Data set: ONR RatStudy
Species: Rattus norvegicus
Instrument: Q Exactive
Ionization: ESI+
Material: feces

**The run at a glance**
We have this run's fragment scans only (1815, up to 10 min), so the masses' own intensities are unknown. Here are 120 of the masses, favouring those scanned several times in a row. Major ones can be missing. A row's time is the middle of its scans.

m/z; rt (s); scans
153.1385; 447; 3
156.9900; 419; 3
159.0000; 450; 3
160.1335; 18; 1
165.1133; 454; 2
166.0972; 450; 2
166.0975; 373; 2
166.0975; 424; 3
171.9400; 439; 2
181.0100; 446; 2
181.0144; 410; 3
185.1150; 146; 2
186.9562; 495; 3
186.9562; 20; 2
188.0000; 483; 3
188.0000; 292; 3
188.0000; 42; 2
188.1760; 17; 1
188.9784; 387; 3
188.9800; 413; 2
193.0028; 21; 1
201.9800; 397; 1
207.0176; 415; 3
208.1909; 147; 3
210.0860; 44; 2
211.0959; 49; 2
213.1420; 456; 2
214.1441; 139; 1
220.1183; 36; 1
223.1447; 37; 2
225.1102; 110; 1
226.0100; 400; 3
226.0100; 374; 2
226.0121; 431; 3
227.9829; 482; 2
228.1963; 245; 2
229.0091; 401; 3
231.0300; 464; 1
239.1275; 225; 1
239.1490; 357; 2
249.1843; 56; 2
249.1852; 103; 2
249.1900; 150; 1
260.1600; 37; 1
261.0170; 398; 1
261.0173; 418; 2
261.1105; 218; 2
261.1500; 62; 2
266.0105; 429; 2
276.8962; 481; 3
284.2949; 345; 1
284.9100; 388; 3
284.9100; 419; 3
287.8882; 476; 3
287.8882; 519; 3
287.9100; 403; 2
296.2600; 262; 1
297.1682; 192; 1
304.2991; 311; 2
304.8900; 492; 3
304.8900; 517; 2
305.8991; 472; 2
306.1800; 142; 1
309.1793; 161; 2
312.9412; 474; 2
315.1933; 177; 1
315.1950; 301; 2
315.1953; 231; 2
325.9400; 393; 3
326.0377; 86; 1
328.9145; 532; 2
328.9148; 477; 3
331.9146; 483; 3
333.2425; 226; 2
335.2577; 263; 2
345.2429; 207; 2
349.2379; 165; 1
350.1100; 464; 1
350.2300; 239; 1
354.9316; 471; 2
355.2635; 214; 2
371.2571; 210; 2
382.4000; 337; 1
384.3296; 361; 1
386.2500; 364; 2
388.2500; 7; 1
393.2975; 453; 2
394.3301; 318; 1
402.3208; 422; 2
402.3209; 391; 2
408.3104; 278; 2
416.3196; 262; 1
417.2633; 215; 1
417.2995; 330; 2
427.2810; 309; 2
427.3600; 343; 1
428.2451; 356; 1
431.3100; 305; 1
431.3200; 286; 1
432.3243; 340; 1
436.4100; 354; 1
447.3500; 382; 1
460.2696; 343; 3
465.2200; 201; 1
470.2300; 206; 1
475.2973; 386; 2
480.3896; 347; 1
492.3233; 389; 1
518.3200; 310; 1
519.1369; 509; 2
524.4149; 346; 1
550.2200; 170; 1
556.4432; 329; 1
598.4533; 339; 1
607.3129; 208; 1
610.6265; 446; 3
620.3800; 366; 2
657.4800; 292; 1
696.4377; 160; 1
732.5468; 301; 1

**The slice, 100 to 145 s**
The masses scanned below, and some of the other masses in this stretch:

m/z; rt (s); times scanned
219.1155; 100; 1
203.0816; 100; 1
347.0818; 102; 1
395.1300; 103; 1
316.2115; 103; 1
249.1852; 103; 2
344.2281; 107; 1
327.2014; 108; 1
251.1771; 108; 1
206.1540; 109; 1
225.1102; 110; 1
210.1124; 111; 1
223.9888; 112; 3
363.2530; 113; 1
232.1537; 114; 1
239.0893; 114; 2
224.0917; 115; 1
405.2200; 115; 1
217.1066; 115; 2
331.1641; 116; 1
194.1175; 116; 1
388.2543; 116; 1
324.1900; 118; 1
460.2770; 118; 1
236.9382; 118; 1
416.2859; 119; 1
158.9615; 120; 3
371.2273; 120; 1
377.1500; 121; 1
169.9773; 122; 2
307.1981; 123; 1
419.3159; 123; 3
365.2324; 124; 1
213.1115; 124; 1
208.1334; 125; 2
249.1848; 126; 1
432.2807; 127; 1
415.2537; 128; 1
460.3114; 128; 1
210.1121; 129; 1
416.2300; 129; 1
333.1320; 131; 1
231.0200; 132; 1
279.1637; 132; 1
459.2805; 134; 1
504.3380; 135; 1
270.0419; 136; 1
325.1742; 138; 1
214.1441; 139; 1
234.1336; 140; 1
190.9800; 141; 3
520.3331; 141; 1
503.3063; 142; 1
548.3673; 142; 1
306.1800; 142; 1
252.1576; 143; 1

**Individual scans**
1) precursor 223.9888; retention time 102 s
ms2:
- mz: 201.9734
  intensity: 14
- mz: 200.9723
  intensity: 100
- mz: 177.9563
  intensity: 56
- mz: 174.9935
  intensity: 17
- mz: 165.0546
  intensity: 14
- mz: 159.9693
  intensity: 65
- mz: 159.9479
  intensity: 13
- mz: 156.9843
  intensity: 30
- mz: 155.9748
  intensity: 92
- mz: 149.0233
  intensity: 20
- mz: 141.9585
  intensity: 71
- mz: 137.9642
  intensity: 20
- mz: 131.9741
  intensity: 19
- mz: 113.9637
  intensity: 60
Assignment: Reads as inorganic or metal-containing ion. Confidence 0.80.

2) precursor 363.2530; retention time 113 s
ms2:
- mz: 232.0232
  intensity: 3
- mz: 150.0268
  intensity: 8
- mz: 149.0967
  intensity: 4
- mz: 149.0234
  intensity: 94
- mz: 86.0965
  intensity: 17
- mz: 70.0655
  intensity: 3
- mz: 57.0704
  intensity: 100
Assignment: Low-mass fragments fit 86.0965 C5H12N+, 57.0704 C4H9+.

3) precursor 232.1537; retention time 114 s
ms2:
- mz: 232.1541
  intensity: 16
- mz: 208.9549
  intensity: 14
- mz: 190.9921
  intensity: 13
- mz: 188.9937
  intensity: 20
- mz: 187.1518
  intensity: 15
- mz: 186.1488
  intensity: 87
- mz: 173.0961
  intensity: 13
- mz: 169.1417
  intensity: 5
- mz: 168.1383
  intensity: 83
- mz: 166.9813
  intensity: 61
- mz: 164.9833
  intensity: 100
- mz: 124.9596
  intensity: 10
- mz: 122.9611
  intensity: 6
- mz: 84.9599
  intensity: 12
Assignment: Tentative composition C11H22NO4+. Some main peaks are unassigned, so the spectrum may be mixed.

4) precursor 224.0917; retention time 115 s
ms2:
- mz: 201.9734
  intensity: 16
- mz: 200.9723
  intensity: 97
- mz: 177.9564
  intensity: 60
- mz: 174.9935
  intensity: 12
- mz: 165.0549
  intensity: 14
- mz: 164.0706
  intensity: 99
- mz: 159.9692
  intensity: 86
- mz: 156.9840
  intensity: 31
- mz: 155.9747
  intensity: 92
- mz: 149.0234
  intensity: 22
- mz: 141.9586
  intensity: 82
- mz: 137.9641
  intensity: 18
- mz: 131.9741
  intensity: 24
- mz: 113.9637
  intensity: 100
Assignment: Reads as inorganic or metal-containing ion. Confidence 0.80.

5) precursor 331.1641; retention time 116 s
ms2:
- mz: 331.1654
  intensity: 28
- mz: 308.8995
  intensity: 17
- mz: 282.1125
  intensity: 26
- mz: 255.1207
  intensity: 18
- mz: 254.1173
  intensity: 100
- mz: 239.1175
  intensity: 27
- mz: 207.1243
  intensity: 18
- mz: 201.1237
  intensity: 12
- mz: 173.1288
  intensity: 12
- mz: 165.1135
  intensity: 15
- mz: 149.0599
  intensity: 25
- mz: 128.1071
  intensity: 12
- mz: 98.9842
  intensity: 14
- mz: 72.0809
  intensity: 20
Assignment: Tentative composition C18H23N2O4+. Confidence 0.84.
Peak assignments:
  72.0809 = C4H10N+
  128.1071 = C7H14NO+
  149.0599 = C9H9O2+
  173.1288 = C8H17N2O2+
  201.1237 = C9H17N2O3+
  207.1243 = C12H17NO2+•
  239.1175 = C15H15N2O+
  254.1173 = C16H16NO2+
  282.1125 = C17H16NO3+
  331.1654 = C18H23N2O4+ (precursor)

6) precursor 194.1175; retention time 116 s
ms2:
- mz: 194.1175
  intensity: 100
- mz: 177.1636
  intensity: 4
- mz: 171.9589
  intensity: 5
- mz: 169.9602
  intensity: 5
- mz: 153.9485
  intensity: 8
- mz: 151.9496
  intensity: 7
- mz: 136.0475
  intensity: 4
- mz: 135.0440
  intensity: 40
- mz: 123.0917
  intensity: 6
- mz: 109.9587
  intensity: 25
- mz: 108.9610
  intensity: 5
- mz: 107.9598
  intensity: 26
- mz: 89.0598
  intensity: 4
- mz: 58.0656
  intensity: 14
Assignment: Likely formula C11H15NO2 ([M+H]+, ion C11H16NO2+).

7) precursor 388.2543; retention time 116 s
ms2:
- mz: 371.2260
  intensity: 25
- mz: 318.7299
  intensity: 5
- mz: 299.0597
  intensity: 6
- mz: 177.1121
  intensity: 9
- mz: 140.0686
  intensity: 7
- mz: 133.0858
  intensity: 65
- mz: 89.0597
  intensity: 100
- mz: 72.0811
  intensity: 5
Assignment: Likely Octaethylene glycol, OCCOCCOCCOCCOCCOCCOCCOCCO (C16H34O9, [M+NH4]+). Confidence 0.90.
Candidates for C16H34O9 [M+NH4]+, with the chance of each:
  Octaethylene glycol, OCCOCCOCCOCCOCCOCCOCCOCCO, p=0.90
  other, p=0.10
Peak assignments:
  89.0597 = C4H9O2+
  133.0858 = C6H13O3+
  177.1121 = C8H17O4+
  371.2260 = C16H35O9+

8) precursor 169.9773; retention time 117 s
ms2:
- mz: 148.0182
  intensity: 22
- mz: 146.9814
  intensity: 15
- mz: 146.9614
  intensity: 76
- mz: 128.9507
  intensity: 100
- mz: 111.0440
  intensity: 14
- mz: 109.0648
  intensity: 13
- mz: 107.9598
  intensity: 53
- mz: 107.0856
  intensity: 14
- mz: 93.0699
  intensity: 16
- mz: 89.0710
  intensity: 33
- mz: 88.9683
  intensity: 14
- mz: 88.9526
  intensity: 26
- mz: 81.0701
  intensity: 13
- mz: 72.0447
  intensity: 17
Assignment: Reads as metal adduct ion. Confidence 0.53.

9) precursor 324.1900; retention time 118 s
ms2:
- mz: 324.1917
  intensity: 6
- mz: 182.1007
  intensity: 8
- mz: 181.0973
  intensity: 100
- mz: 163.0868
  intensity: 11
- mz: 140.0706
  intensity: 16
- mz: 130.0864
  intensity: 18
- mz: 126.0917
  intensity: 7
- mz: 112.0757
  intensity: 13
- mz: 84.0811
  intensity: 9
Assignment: Likely formula C14H27N3O4 ([M+Na]+, ion C14H27N3NaO4+). This ion alone may not settle the call. Confidence 0.88.
Peak assignments:
  84.0811 = C5H10N+
  112.0757 = C6H10NO+
  126.0917 = C7H12NO+
  130.0864 = C6H12NO2+
  140.0706 = C7H10NO2+
  163.0868 = C9H11N2O+
  181.0973 = C9H13N2O2+
  324.1917 = C14H27N3NaO4+ (precursor)

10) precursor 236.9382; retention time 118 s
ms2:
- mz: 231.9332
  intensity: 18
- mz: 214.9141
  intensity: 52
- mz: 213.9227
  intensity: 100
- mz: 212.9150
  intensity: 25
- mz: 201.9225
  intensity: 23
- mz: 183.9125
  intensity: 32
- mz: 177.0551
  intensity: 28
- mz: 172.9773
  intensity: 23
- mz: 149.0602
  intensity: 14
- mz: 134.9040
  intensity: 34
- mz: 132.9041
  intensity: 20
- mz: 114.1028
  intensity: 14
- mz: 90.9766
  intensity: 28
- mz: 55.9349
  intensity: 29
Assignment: Reads as inorganic or metal-containing ion. Confidence 0.80.

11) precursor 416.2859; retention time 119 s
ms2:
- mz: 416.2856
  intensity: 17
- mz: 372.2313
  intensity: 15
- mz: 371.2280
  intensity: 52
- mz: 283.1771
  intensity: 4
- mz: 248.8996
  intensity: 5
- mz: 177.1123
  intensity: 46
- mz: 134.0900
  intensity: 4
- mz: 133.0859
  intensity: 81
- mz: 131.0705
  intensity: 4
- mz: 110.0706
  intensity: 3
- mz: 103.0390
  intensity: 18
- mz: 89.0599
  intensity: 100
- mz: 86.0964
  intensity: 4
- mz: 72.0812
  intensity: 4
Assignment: Likely formula C18H38O9 ([M+NH4]+, ion C18H42NO9+). Confidence 0.83. Class: Organooxygen compounds.
Candidates for C18H38O9 [M+NH4]+, with the chance of each:
  3,6,9,12,15,18,21,24-octaoxahexacosan-1-ol, CCOCCOCCOCCOCCOCCOCCOCCOCCO, p=0.41
  other, p=0.59
Peak assignments:
  89.0599 = C4H9O2+
  103.0390 = C4H7O3+
  131.0705 = C6H11O3+
  133.0859 = C6H13O3+
  177.1123 = C8H17O4+
  371.2280 = C16H35O9+
  416.2856 = C18H42NO9+ (precursor)

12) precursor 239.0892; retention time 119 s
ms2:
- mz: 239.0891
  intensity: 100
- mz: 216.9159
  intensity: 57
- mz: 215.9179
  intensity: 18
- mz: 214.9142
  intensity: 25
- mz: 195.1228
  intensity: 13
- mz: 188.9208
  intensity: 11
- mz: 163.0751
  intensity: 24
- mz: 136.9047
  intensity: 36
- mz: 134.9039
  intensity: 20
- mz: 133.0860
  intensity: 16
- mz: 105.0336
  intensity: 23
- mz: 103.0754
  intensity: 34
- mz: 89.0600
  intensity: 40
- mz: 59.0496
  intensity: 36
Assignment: Tentative composition C10H16NaO5+. A better scan would help confirm this.

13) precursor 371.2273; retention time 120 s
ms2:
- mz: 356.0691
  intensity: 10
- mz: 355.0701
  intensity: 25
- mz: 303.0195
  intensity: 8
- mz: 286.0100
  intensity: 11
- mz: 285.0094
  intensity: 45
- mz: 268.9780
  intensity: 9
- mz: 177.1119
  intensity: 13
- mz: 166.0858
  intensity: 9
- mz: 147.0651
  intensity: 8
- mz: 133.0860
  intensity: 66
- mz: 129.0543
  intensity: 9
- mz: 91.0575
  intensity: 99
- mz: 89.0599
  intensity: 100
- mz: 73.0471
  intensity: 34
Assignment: Appears at about the same time as scan 7, and together they fit one molecule, C16H34O9, as [M+NH4]+ there and [M+H]+ here. The ion is then C16H35O9+.

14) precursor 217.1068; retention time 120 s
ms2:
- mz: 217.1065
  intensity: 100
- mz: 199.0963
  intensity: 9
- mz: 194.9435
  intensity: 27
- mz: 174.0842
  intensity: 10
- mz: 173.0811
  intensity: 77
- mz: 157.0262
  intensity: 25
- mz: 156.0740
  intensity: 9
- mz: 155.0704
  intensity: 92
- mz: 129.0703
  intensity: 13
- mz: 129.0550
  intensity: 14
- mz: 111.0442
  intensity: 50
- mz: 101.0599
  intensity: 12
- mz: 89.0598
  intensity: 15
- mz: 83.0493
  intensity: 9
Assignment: Tentatively Lactone G (AA-DEG), O=C1CCCCC(=O)OCCOCCO1 or a related isomer (C10H16O5, [M+H]+). Confidence 0.60.
Candidates for C10H16O5 [M+H]+, with the chance of each:
  Lactone G (AA-DEG), O=C1CCCCC(=O)OCCOCCO1, p=0.48
  other, p=0.52
Peak assignments:
  83.0493 = C5H7O+
  89.0598 = C4H9O2+
  101.0599 = C5H9O2+
  111.0442 = C6H7O2+
  129.0550 = C6H9O3+
  155.0704 = C8H11O3+
  173.0811 = C8H13O4+
  199.0963 = C10H15O4+
  217.1065 = C10H17O5+ (precursor)

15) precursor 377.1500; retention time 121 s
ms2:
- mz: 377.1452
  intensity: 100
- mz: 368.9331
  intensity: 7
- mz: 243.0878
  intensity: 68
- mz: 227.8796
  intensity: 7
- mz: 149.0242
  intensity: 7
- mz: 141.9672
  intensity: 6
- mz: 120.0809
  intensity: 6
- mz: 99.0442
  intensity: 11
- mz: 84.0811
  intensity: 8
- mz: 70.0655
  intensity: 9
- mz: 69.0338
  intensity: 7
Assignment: Formula candidates: C22H21N2O4+, score 0.58. If right, neutral C22H20N2O4, [M+H]+. Assuming C22H21N2O4+: fragment formulas: 149.0242 C8H5O3+, 120.0809 C8H10N+, 99.0442 C5H7O2+, 84.0811 C5H10N+, 70.0655 C4H8N+, 69.0338 C4H5O+.

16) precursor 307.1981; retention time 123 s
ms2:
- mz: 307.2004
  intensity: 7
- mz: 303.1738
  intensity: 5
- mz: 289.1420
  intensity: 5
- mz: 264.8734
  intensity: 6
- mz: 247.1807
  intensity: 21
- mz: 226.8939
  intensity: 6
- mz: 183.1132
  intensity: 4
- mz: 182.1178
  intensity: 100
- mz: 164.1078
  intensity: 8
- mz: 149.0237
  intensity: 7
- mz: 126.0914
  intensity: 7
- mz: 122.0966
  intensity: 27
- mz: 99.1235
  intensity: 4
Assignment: Low-mass fragments fit 122.0966 C8H12N+.

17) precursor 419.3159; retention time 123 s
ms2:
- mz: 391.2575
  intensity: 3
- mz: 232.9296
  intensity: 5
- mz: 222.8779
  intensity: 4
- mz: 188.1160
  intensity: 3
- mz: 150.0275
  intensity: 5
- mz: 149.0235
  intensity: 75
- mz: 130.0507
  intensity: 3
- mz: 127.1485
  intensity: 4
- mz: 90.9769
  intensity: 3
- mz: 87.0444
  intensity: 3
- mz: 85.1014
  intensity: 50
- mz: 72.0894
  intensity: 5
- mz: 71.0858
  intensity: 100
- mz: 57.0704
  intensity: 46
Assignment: Likely formula C26H42O4 ([M+H]+, ion C26H43O4+). Confidence 0.98.
Peak assignments:
  57.0704 = C4H9+
  71.0858 = C5H11+
  85.1014 = C6H13+
  127.1485 = C9H19+
  149.0235 = C8H5O3+

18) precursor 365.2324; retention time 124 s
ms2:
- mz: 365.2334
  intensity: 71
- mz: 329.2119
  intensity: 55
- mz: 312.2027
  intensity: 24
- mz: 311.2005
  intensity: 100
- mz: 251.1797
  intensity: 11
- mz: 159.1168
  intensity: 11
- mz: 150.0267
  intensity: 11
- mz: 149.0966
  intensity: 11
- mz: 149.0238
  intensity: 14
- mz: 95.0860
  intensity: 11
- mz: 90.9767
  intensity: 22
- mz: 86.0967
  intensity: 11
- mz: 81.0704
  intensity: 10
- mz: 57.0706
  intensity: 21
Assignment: Precursor loses 2 H2O to 329.2119, 3 H2O to 311.2005. Low-mass fragments fit 159.1168 C12H15+, 149.0966 C10H13O+, 95.0860 C7H11+, 86.0967 C5H12N+, 81.0704 C6H9+, 57.0706 C4H9+.

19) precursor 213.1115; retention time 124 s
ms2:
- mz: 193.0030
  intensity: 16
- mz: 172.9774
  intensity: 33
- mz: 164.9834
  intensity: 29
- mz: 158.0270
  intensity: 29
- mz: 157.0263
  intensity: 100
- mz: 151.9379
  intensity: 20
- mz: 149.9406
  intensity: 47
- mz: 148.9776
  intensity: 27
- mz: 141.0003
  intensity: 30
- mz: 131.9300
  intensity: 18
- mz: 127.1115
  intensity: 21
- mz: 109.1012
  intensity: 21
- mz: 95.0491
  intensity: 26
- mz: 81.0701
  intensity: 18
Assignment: Precursor loses C3H2O3 to 127.1115, C5H8O4 to 81.0701. Low-mass fragments fit 109.1012 C8H13+, 81.0701 C6H9+.

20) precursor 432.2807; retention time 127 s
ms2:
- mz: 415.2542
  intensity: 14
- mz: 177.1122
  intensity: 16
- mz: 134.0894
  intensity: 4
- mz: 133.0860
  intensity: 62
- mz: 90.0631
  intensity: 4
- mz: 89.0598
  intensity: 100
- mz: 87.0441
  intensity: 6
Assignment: Likely Nonaethylene glycol, OCCOCCOCCOCCOCCOCCOCCOCCOCCO (C18H38O10, [M+NH4]+). Confidence 0.88. Class: Organooxygen compounds.
Candidates for C18H38O10 [M+NH4]+, with the chance of each:
  Nonaethylene glycol, OCCOCCOCCOCCOCCOCCOCCOCCOCCO, p=0.88
  other, p=0.12
Peak assignments:
  87.0441 = C4H7O2+
  89.0598 = C4H9O2+
  133.0860 = C6H13O3+
  177.1122 = C8H17O4+
  415.2542 = C18H39O10+

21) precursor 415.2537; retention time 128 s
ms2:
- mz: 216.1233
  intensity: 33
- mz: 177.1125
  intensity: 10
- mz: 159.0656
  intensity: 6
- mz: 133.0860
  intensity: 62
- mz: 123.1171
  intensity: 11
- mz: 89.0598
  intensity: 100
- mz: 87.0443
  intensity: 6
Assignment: Comes out with scan 20, and the two masses fit one molecule, C18H38O10, as [M+NH4]+ there and [M+H]+ here. Likely Nonaethylene glycol, OCCOCCOCCOCCOCCOCCOCCOCCOCCO (C18H38O10, [M+H]+). Confidence 0.86.
Candidates for C18H38O10 [M+H]+, with the chance of each:
  Nonaethylene glycol, OCCOCCOCCOCCOCCOCCOCCOCCOCCO, p=0.86
  other, p=0.14
Peak assignments:
  87.0443 = C4H7O2+
  89.0598 = C4H9O2+
  123.1171 = C9H15+
  133.0860 = C6H13O3+
  159.0656 = C7H11O4+
  177.1125 = C8H17O4+

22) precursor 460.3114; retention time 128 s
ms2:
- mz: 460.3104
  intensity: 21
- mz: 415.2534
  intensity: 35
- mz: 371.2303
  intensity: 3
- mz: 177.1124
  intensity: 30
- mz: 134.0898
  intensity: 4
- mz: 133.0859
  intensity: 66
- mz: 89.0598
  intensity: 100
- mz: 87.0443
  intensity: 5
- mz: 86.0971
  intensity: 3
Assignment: [M+NH4]+ of C20H42O10; best candidate, uncertain: PEG-10EO, CCOCCOCCOCCOCCOCCOCCOCCOCCOCCO. Confidence 0.54.
Candidates for C20H42O10 [M+NH4]+, with the chance of each:
  PEG-10EO, CCOCCOCCOCCOCCOCCOCCOCCOCCOCCO, p=0.54
  other, p=0.46
Peak assignments:
  87.0443 = C4H7O2+
  89.0598 = C4H9O2+
  133.0859 = C6H13O3+
  177.1124 = C8H17O4+
  415.2534 = C18H39O10+
  460.3104 = C20H46NO10+ (precursor)

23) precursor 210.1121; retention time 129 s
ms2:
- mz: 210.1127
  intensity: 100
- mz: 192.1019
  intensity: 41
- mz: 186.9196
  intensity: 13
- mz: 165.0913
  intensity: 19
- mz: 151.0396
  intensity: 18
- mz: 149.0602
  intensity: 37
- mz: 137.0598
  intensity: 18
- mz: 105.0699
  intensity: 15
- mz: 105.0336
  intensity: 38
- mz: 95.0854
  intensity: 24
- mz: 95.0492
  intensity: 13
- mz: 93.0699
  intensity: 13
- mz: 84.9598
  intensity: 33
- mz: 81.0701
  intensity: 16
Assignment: Tentatively N,N-bis(2-hydroxyethyl)benzamide, O=C(c1ccccc1)N(CCO)CCO or a related isomer (C11H15NO3, [M+H]+). Confidence 0.50.
Candidates for C11H15NO3 [M+H]+, with the chance of each:
  N,N-bis(2-hydroxyethyl)benzamide, O=C(c1ccccc1)N(CCO)CCO, p=0.35
  other, p=0.65
Peak assignments:
  81.0701 = C6H9+
  93.0699 = C7H9+
  95.0492 = C6H7O+
  95.0854 = C7H11+
  105.0336 = C7H5O+
  105.0699 = C8H9+
  137.0598 = C8H9O2+
  149.0602 = C9H9O2+
  151.0396 = C8H7O3+
  165.0913 = C10H13O2+
  192.1019 = C11H14NO2+
  210.1127 = C11H16NO3+ (precursor)

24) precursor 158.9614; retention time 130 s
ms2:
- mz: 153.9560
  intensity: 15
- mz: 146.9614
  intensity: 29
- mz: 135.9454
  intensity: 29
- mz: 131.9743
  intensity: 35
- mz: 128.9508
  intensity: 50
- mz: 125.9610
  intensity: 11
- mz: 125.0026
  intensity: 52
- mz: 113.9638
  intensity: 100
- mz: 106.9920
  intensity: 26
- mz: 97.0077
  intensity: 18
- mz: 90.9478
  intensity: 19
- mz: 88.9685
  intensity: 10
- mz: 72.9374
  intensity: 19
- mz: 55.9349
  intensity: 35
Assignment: Reads as salt cluster ion. Confidence 0.80.

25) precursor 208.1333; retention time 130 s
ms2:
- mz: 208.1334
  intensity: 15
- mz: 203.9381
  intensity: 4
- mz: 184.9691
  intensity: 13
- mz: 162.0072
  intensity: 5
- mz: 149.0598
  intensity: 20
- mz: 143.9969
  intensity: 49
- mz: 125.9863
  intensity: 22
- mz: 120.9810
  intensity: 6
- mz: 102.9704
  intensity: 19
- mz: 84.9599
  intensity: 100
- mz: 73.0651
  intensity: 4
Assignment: Tentative composition C12H18NO2+. Some main peaks are unassigned, so the spectrum may be mixed.

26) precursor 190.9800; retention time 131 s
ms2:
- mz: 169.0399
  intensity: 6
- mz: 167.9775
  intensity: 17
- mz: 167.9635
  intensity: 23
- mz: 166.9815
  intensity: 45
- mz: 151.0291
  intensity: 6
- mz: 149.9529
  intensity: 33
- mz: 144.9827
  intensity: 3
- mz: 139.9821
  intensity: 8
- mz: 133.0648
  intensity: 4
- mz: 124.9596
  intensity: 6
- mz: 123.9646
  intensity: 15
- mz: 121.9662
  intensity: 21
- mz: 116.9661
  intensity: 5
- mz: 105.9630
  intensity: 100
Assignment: Reads as inorganic or metal-containing ion. Confidence 0.80.

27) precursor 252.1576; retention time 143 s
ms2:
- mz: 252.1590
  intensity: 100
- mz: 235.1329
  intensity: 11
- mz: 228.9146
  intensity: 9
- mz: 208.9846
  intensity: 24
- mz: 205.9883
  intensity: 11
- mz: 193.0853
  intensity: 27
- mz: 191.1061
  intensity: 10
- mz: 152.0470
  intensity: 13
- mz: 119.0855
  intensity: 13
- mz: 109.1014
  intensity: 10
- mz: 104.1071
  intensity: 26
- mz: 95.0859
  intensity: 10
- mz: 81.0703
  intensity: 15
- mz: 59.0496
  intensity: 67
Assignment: Tentative composition C14H22NO3+. A better scan would help confirm this. Confidence 0.70.
Peak assignments:
  59.0496 = C3H7O+
  81.0703 = C6H9+
  95.0859 = C7H11+
  104.1071 = C5H14NO+
  109.1014 = C8H13+
  119.0855 = C9H11+
  152.0470 = C8H8O3+•
  191.1061 = C12H15O2+
  193.0853 = C11H13O3+
  235.1329 = C14H19O3+
  252.1590 = C14H22NO3+ (precursor)

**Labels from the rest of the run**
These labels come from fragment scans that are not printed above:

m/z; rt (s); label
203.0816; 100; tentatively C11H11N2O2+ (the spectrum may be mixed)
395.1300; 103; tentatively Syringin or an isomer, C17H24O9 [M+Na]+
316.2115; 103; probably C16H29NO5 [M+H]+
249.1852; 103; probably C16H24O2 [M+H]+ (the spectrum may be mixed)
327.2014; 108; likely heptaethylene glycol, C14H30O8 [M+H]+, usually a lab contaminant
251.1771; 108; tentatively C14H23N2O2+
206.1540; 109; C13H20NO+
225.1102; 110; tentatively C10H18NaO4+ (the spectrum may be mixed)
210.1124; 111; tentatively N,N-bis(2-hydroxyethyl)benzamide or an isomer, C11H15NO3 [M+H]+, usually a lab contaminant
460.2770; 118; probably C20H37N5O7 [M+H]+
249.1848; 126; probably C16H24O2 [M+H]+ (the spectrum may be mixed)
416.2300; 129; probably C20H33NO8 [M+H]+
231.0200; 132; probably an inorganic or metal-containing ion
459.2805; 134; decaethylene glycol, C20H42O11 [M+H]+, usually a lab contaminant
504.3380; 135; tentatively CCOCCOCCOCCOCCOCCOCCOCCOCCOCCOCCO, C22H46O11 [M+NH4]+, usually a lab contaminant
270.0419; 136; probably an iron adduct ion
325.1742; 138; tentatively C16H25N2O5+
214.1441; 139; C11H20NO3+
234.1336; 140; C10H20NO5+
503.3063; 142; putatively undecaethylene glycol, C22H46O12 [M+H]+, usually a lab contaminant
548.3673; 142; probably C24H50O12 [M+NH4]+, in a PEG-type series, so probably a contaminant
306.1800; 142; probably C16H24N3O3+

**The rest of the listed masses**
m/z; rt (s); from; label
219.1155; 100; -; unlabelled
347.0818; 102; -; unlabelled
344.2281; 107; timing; probably [M+NH4]+ of the molecule that gives 327.2014 (likely heptaethylene glycol), usually a lab contaminant
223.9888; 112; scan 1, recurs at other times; probably an inorganic or metal-containing ion (perhaps background, or a peak's tail)
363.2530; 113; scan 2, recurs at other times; unlabelled (perhaps background, or a peak's tail)
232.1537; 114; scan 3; tentatively C11H22NO4+ (the spectrum may be mixed)
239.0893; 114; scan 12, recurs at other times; tentatively C10H16NaO5+ (perhaps background, or a peak's tail)
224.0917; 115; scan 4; probably an inorganic or metal-containing ion
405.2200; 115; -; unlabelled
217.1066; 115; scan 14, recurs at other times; tentatively Lactone G (AA-DEG) or an isomer, C10H16O5 [M+H]+, usually a lab contaminant (perhaps background, or a peak's tail)
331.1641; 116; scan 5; tentatively C18H23N2O4+
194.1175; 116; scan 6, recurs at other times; probably C11H15NO2 [M+H]+ (perhaps background, or a peak's tail)
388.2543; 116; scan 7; likely Octaethylene glycol, C16H34O9 [M+NH4]+, usually a lab contaminant
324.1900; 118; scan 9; probably C14H27N3O4 [M+Na]+
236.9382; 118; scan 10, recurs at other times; probably an inorganic or metal-containing ion (perhaps background, or a peak's tail)
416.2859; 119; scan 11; probably C18H38O9 [M+NH4]+, in a PEG-type series, so probably a contaminant
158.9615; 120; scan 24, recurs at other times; probably a salt cluster ion (perhaps background, or a peak's tail)
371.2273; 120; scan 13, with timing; probably [M+H]+ of the molecule that gives 388.2543 (likely Octaethylene glycol), usually a lab contaminant
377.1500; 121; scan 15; unlabelled
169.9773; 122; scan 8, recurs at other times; probably a metal adduct ion (perhaps background, or a peak's tail)
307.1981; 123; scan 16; unlabelled
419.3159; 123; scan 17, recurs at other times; probably C26H42O4 [M+H]+ (perhaps background, or a peak's tail)
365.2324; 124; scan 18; unlabelled
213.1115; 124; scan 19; unlabelled
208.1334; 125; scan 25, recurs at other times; tentatively C12H18NO2+ (the spectrum may be mixed) (perhaps background, or a peak's tail)
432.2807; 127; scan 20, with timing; probably [M+NH4]+ of the molecule that gives 415.2537 (likely Nonaethylene glycol), usually a lab contaminant
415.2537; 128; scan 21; likely Nonaethylene glycol, C18H38O10 [M+H]+, usually a lab contaminant
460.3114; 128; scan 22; tentatively PEG-10EO, C20H42O10 [M+NH4]+, usually a lab contaminant
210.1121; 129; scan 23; tentatively N,N-bis(2-hydroxyethyl)benzamide or an isomer, C11H15NO3 [M+H]+, usually a lab contaminant
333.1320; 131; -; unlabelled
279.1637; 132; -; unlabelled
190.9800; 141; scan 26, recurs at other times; probably an inorganic or metal-containing ion (perhaps background, or a peak's tail)
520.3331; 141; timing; probably [M+NH4]+ of the molecule that gives 503.3063 (putatively undecaethylene glycol), usually a lab contaminant
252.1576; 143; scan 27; tentatively C14H22NO3+

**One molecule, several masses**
- At 108 s, 2 masses probably come from one molecule, likely heptaethylene glycol (C14H30O8), usually a lab contaminant: 327.2014 [M+H]+ and 344.2281 [M+NH4]+.
- At 116 s, 2 masses probably come from one molecule, likely Octaethylene glycol (C16H34O9), usually a lab contaminant: 388.2543 [M+NH4]+ and 371.2273 [M+H]+.
- At 128 s, 2 masses probably come from one molecule, likely Nonaethylene glycol (C18H38O10), usually a lab contaminant: 415.2537 [M+H]+ and 432.2807 [M+NH4]+.
- At 142 s, 2 masses probably come from one molecule, putatively undecaethylene glycol (C22H46O12), usually a lab contaminant: 503.3063 [M+H]+ and 520.3331 [M+NH4]+.